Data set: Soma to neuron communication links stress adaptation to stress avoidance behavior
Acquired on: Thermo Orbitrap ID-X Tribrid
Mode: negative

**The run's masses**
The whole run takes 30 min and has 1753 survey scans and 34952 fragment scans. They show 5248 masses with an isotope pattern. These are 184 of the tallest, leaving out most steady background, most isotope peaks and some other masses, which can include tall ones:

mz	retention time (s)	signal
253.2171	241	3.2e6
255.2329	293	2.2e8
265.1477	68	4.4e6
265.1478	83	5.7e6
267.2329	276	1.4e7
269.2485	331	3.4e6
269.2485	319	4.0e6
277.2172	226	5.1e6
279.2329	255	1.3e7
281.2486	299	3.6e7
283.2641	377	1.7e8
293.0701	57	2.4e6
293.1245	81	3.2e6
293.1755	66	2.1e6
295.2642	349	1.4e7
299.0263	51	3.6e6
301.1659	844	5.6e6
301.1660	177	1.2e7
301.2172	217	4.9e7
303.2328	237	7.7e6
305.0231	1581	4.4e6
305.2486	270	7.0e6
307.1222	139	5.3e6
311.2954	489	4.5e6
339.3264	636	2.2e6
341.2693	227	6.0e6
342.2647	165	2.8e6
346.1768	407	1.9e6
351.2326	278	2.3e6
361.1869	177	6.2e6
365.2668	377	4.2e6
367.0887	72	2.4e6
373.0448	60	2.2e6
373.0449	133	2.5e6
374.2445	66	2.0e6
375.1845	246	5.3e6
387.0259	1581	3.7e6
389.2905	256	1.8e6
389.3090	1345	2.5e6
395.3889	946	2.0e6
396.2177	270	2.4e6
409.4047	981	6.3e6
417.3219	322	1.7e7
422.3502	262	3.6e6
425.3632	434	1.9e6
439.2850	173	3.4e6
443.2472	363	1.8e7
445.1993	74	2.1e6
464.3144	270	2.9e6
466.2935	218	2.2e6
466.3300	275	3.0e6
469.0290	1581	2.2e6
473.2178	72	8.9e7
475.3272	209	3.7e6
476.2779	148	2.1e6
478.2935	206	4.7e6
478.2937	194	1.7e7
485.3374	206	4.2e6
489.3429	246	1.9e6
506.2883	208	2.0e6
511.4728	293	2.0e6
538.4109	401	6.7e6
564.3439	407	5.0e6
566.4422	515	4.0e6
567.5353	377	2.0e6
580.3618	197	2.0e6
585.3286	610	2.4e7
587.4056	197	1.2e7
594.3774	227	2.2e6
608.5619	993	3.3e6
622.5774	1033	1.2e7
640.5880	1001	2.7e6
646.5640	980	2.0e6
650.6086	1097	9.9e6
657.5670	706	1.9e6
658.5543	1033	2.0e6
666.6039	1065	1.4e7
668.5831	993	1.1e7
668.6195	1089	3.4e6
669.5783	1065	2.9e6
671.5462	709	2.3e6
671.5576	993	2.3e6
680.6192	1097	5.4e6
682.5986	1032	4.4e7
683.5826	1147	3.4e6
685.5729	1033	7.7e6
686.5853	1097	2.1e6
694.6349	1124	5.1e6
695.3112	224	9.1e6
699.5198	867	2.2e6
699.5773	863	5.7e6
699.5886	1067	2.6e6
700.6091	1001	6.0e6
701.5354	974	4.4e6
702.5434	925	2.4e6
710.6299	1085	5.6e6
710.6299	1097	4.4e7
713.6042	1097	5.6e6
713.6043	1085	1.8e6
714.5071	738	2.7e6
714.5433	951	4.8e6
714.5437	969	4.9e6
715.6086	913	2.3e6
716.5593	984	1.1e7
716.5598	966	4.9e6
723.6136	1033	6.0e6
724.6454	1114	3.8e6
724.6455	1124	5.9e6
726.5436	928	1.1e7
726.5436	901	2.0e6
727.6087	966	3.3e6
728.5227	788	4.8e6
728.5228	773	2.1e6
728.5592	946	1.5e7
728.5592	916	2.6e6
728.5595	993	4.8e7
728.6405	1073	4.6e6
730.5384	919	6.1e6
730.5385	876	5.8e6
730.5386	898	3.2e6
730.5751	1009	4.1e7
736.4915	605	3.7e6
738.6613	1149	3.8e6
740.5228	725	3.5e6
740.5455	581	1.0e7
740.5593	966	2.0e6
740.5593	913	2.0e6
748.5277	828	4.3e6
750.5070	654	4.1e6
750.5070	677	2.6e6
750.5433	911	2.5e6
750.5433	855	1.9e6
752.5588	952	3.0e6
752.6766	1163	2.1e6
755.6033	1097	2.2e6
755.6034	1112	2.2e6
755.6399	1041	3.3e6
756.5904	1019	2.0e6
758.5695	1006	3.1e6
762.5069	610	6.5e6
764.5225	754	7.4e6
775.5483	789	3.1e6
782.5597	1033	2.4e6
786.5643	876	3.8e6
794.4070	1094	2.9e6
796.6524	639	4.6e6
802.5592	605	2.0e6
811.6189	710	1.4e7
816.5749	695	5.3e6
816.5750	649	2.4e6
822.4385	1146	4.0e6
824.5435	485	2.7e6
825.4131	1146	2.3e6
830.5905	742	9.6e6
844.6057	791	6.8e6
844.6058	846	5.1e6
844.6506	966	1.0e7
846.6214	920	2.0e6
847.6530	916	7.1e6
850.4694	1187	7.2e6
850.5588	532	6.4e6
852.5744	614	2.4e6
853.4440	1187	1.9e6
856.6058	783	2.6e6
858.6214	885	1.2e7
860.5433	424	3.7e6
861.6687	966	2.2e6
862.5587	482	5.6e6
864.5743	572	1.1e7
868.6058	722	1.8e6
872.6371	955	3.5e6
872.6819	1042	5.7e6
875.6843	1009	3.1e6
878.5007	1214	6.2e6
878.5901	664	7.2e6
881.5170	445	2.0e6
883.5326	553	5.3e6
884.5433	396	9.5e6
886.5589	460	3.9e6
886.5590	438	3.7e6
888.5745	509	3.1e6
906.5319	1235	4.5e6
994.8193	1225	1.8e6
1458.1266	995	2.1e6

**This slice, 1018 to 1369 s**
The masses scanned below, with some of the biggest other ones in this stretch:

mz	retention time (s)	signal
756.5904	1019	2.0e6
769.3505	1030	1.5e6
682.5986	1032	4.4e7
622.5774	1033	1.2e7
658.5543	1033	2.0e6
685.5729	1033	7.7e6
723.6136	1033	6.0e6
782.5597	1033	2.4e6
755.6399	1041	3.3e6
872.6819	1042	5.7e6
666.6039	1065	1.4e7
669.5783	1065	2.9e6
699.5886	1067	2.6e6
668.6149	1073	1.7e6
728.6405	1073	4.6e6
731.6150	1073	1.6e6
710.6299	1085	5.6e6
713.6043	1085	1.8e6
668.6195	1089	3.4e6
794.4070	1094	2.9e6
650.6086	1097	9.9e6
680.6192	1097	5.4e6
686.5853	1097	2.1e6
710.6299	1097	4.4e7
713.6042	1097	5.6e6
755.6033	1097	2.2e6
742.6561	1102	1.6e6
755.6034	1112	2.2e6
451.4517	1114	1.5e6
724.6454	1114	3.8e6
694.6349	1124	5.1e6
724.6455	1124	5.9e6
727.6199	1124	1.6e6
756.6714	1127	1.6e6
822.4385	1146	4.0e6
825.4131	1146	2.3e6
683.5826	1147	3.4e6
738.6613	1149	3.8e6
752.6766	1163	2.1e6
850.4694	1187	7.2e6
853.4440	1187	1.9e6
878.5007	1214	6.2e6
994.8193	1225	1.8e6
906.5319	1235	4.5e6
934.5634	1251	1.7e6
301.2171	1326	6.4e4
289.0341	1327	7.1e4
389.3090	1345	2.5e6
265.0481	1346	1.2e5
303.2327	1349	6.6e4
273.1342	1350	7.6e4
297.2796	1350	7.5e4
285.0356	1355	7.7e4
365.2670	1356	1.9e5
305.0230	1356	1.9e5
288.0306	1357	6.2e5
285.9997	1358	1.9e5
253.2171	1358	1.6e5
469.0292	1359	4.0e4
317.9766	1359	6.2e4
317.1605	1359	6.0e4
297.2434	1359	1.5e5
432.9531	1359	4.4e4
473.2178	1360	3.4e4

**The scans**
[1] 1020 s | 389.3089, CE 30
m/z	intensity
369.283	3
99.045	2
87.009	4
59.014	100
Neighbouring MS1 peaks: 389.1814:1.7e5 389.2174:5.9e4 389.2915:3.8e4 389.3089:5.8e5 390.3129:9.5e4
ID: Level 4: C22H46O3S | [M-H]-.
Assigned peaks: m/z 59.014 C2H3O2-; m/z 87.009 C3H3O3-

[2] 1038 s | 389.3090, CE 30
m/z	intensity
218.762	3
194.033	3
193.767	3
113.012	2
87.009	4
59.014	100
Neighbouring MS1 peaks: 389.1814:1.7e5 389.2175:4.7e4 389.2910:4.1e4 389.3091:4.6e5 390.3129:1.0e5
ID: Formula candidates: C22H45O3S- 0.61. Top candidate: [M-H]- of C22H46O3S. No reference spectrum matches.

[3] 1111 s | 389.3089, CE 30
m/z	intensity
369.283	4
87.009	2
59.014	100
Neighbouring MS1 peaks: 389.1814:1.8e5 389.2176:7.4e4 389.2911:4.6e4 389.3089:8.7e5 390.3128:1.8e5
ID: Level 4: C22H46O3S | [M-H]-.
Assigned peaks: m/z 59.014 C2H3O2-

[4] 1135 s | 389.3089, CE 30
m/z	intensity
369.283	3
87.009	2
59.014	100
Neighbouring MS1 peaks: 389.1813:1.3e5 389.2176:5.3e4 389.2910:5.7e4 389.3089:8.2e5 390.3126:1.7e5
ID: Tentative composition C22H45O3S-. This scan alone may not settle the call. (p = 0.71).
Assigned peaks: m/z 59.014 C2H3O2-

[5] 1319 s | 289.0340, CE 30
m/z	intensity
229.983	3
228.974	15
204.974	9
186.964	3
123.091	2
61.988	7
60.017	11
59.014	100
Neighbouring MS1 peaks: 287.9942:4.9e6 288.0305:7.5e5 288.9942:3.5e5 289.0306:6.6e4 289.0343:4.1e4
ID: Formula: undetermined. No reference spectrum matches. The spectrum may be mixed.

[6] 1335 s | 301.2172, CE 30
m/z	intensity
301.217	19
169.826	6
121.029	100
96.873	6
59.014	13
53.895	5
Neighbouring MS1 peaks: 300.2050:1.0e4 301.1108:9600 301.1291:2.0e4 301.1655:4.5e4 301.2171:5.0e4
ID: Likely formula C20H30O2 ([M-H]-, ion C20H29O2-). (p = 0.93).
Assigned peaks: m/z 59.014 C2H3O2-; m/z 121.029 C7H5O2-; m/z 301.217 precursor

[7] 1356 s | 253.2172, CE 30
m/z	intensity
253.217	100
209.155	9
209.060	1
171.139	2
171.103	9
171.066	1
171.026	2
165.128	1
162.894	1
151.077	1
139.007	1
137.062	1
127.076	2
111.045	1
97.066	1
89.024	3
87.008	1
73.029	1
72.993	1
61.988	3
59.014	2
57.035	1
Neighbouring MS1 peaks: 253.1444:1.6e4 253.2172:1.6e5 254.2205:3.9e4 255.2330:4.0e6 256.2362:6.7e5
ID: Ion formula C16H29O2-; adduct and structure open.

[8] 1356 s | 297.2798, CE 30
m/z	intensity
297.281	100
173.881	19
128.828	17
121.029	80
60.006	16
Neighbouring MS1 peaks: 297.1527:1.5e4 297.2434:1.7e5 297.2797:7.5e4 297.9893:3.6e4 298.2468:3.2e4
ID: Tentative composition C19H37O2-. The spectrum may be mixed.

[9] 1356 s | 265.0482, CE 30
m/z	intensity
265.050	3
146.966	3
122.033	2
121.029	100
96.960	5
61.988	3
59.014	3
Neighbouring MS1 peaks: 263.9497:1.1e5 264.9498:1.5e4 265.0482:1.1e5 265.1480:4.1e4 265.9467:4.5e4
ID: Formula candidates: C9H14O7P- 0.75. Top candidate: [M-H]- of C9H15O7P. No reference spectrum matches.

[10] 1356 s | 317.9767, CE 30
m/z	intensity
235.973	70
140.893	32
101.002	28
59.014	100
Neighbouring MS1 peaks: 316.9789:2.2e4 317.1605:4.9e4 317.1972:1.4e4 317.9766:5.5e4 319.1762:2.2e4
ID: Reads as salt cluster ion (C6H11NO8PNaK-). This scan alone may not settle the call. (p = 0.93)

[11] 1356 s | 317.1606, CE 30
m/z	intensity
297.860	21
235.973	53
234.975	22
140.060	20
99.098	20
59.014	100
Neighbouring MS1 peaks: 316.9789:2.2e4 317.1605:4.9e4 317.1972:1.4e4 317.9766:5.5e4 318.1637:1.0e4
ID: Tentative composition C15H25O7-. This scan alone may not settle the call. Some main peaks are unassigned, so the spectrum may be mixed. The spectrum may be mixed.

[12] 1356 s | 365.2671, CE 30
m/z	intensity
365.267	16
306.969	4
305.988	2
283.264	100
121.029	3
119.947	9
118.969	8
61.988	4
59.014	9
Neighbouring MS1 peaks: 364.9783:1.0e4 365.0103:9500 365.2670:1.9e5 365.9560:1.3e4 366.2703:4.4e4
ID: Tentative composition C20H38NaO4-. Another ion of the same compound would help confirm this. (p = 0.85).
Assigned peaks: m/z 59.014 C2H3O2-; m/z 283.264 C18H35O2-; m/z 365.267 precursor

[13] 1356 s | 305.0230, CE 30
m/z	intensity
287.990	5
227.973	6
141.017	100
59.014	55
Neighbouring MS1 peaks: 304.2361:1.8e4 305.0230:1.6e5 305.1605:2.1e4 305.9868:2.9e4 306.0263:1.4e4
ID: Reads as salt cluster ion (C8H12O8Na3-). (p = 0.97)

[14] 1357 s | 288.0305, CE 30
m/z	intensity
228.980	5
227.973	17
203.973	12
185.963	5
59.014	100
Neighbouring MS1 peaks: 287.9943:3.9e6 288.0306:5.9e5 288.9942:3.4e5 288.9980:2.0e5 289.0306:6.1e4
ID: Formula candidates: C7H15NO7PS- 0.11. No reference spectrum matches. The spectrum may be mixed.

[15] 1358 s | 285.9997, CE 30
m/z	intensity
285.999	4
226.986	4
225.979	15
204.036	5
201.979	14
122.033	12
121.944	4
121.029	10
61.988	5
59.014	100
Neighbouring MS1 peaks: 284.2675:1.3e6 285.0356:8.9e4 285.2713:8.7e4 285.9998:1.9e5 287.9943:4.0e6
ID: Precursor loses C2H4O2 to 225.979. Formula candidates: C7H10Cl2N3O5- 0.19; C6H10ClN3O6P- 0.18. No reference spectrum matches.

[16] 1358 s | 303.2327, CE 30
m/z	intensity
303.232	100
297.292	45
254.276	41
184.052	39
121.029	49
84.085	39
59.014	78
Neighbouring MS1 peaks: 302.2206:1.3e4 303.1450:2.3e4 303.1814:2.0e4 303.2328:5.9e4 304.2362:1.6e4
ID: Tentative composition C20H31O2-. The spectrum may be mixed.

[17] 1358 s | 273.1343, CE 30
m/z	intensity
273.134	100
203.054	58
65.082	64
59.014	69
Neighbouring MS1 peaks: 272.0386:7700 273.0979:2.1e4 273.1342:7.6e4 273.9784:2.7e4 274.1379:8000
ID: Tentative composition C13H21O6-. This scan alone may not settle the call.

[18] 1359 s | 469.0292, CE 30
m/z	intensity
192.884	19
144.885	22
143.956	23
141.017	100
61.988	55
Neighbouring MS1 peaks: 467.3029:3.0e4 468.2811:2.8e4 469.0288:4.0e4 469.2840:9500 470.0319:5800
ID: Reads as salt cluster ion (C12H18O12Na5-). This scan alone may not settle the call. (p = 0.90)

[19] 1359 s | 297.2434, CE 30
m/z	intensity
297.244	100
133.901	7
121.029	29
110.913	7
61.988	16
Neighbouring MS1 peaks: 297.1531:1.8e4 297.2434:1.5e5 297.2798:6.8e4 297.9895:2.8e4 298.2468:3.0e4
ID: Tentative composition C18H33O3-. This scan alone may not settle the call. The spectrum may be mixed.

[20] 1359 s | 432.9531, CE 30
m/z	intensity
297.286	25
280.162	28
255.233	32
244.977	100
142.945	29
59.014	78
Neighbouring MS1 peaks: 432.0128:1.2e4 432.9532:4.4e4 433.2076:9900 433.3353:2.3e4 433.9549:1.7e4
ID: Likely inorganic or metal-containing ion. This scan alone may not settle the call. (p = 0.78) The spectrum may be mixed.

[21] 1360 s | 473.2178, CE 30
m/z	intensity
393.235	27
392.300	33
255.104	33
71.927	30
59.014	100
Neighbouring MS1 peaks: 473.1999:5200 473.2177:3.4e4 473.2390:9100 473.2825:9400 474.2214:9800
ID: Tentative composition C26H33O8-.

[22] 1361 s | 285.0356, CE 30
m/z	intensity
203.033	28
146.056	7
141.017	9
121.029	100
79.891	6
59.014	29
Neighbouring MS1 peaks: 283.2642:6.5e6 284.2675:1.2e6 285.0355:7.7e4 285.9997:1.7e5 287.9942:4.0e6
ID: Formula candidates: C10H9N2O8- 0.13. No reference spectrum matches. The spectrum may be mixed.

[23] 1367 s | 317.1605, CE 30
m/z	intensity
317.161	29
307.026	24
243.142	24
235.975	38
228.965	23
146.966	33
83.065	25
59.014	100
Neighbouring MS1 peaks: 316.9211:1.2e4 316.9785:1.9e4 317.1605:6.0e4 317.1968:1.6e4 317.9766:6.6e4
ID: Tentative composition C15H25O7-. This scan alone may not settle the call. Some main peaks are unassigned, so the spectrum may be mixed.

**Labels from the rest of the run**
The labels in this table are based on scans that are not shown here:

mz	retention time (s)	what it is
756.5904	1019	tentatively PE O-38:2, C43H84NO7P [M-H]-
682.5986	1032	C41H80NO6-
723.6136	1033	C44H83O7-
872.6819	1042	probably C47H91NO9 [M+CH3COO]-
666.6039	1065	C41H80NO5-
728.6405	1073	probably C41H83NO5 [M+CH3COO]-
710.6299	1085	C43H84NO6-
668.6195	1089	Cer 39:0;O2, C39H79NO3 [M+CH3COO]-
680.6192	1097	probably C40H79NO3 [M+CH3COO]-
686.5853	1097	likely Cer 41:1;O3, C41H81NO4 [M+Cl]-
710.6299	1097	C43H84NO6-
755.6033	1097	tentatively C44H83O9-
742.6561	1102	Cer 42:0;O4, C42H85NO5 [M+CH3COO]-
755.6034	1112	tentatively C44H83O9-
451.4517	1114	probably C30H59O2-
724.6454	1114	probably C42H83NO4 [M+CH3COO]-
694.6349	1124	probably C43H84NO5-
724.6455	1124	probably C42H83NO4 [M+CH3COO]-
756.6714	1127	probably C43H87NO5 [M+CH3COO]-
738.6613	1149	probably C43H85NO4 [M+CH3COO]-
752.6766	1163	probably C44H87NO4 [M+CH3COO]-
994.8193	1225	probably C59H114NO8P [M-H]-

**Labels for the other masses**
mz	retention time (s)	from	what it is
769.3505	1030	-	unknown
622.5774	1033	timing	probably [M-H]- of the molecule that gives 682.5986 (C39H77NO4)
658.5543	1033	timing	probably [M+Cl]- of the molecule that gives 682.5986 (C39H77NO4)
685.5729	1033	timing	probably [M+NO3]- of the molecule that gives 682.5986 (C39H77NO4)
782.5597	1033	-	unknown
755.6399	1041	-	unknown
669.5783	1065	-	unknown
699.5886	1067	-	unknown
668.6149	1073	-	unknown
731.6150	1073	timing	probably [M+NO3]- of the molecule that gives 728.6405 (C41H83NO5)
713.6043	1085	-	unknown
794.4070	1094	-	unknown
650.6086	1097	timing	probably [M-H]- of the molecule that gives 686.5853 (likely Cer 41:1;O3)
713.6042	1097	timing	probably [M+NO3]- of the molecule that gives 686.5853 (likely Cer 41:1;O3)
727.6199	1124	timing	probably [M+NO3]- of the molecule that gives 724.6455 (C42H83NO4)
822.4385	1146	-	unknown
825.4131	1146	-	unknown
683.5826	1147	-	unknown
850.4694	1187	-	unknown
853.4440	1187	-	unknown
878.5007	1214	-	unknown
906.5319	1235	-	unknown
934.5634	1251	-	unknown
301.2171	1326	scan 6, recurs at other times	probably C20H30O2 [M-H]- (perhaps background, or a peak's tail)
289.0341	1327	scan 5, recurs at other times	unknown (perhaps background, or a peak's tail)
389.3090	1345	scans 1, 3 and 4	probably C22H46O3S [M-H]-
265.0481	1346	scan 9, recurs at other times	unknown (perhaps background, or a peak's tail)
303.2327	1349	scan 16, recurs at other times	tentatively C20H31O2- (the spectrum may be mixed) (perhaps background, or a peak's tail)
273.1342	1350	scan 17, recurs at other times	tentatively C13H21O6- (perhaps background, or a peak's tail)
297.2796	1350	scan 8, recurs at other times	tentatively C19H37O2- (the spectrum may be mixed) (perhaps background, or a peak's tail)
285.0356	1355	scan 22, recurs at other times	unknown (perhaps background, or a peak's tail)
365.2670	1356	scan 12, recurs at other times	tentatively C20H38NaO4- (perhaps background, or a peak's tail)
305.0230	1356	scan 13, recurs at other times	probably a salt cluster ion (perhaps background, or a peak's tail)
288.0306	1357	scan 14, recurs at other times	unknown (perhaps background, or a peak's tail)
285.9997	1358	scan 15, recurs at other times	unknown (perhaps background, or a peak's tail)
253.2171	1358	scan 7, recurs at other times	probably C16H29O2- (perhaps background, or a peak's tail)
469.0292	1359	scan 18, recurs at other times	probably a salt cluster ion (perhaps background, or a peak's tail)
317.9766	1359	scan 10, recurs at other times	probably a salt cluster ion (perhaps background, or a peak's tail)
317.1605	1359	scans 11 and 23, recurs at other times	tentatively C15H25O7- (the spectrum may be mixed) (perhaps background, or a peak's tail)
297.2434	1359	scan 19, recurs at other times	tentatively C18H33O3- (the spectrum may be mixed) (perhaps background, or a peak's tail)
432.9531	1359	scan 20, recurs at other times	probably an inorganic or metal-containing ion (perhaps background, or a peak's tail)
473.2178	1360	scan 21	tentatively C26H33O8-

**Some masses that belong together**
- At 1032 s, 4 masses probably come from one molecule, C39H77NO4: 682.5986 [M+CH3COO]-, 622.5774 [M-H]-, 658.5543 [M+Cl]- and 685.5729 [M+NO3]-.
- At 1073 s, 2 masses probably come from one molecule, C41H83NO5: 728.6405 [M+CH3COO]- and 731.6150 [M+NO3]-.
- At 1097 s, 3 masses probably come from one molecule, likely Cer 41:1;O3 (C41H81NO4): 686.5853 [M+Cl]-, 650.6086 [M-H]- and 713.6042 [M+NO3]-.
- At 1124 s, 2 masses probably come from one molecule, C42H83NO4: 724.6455 [M+CH3COO]- and 727.6199 [M+NO3]-.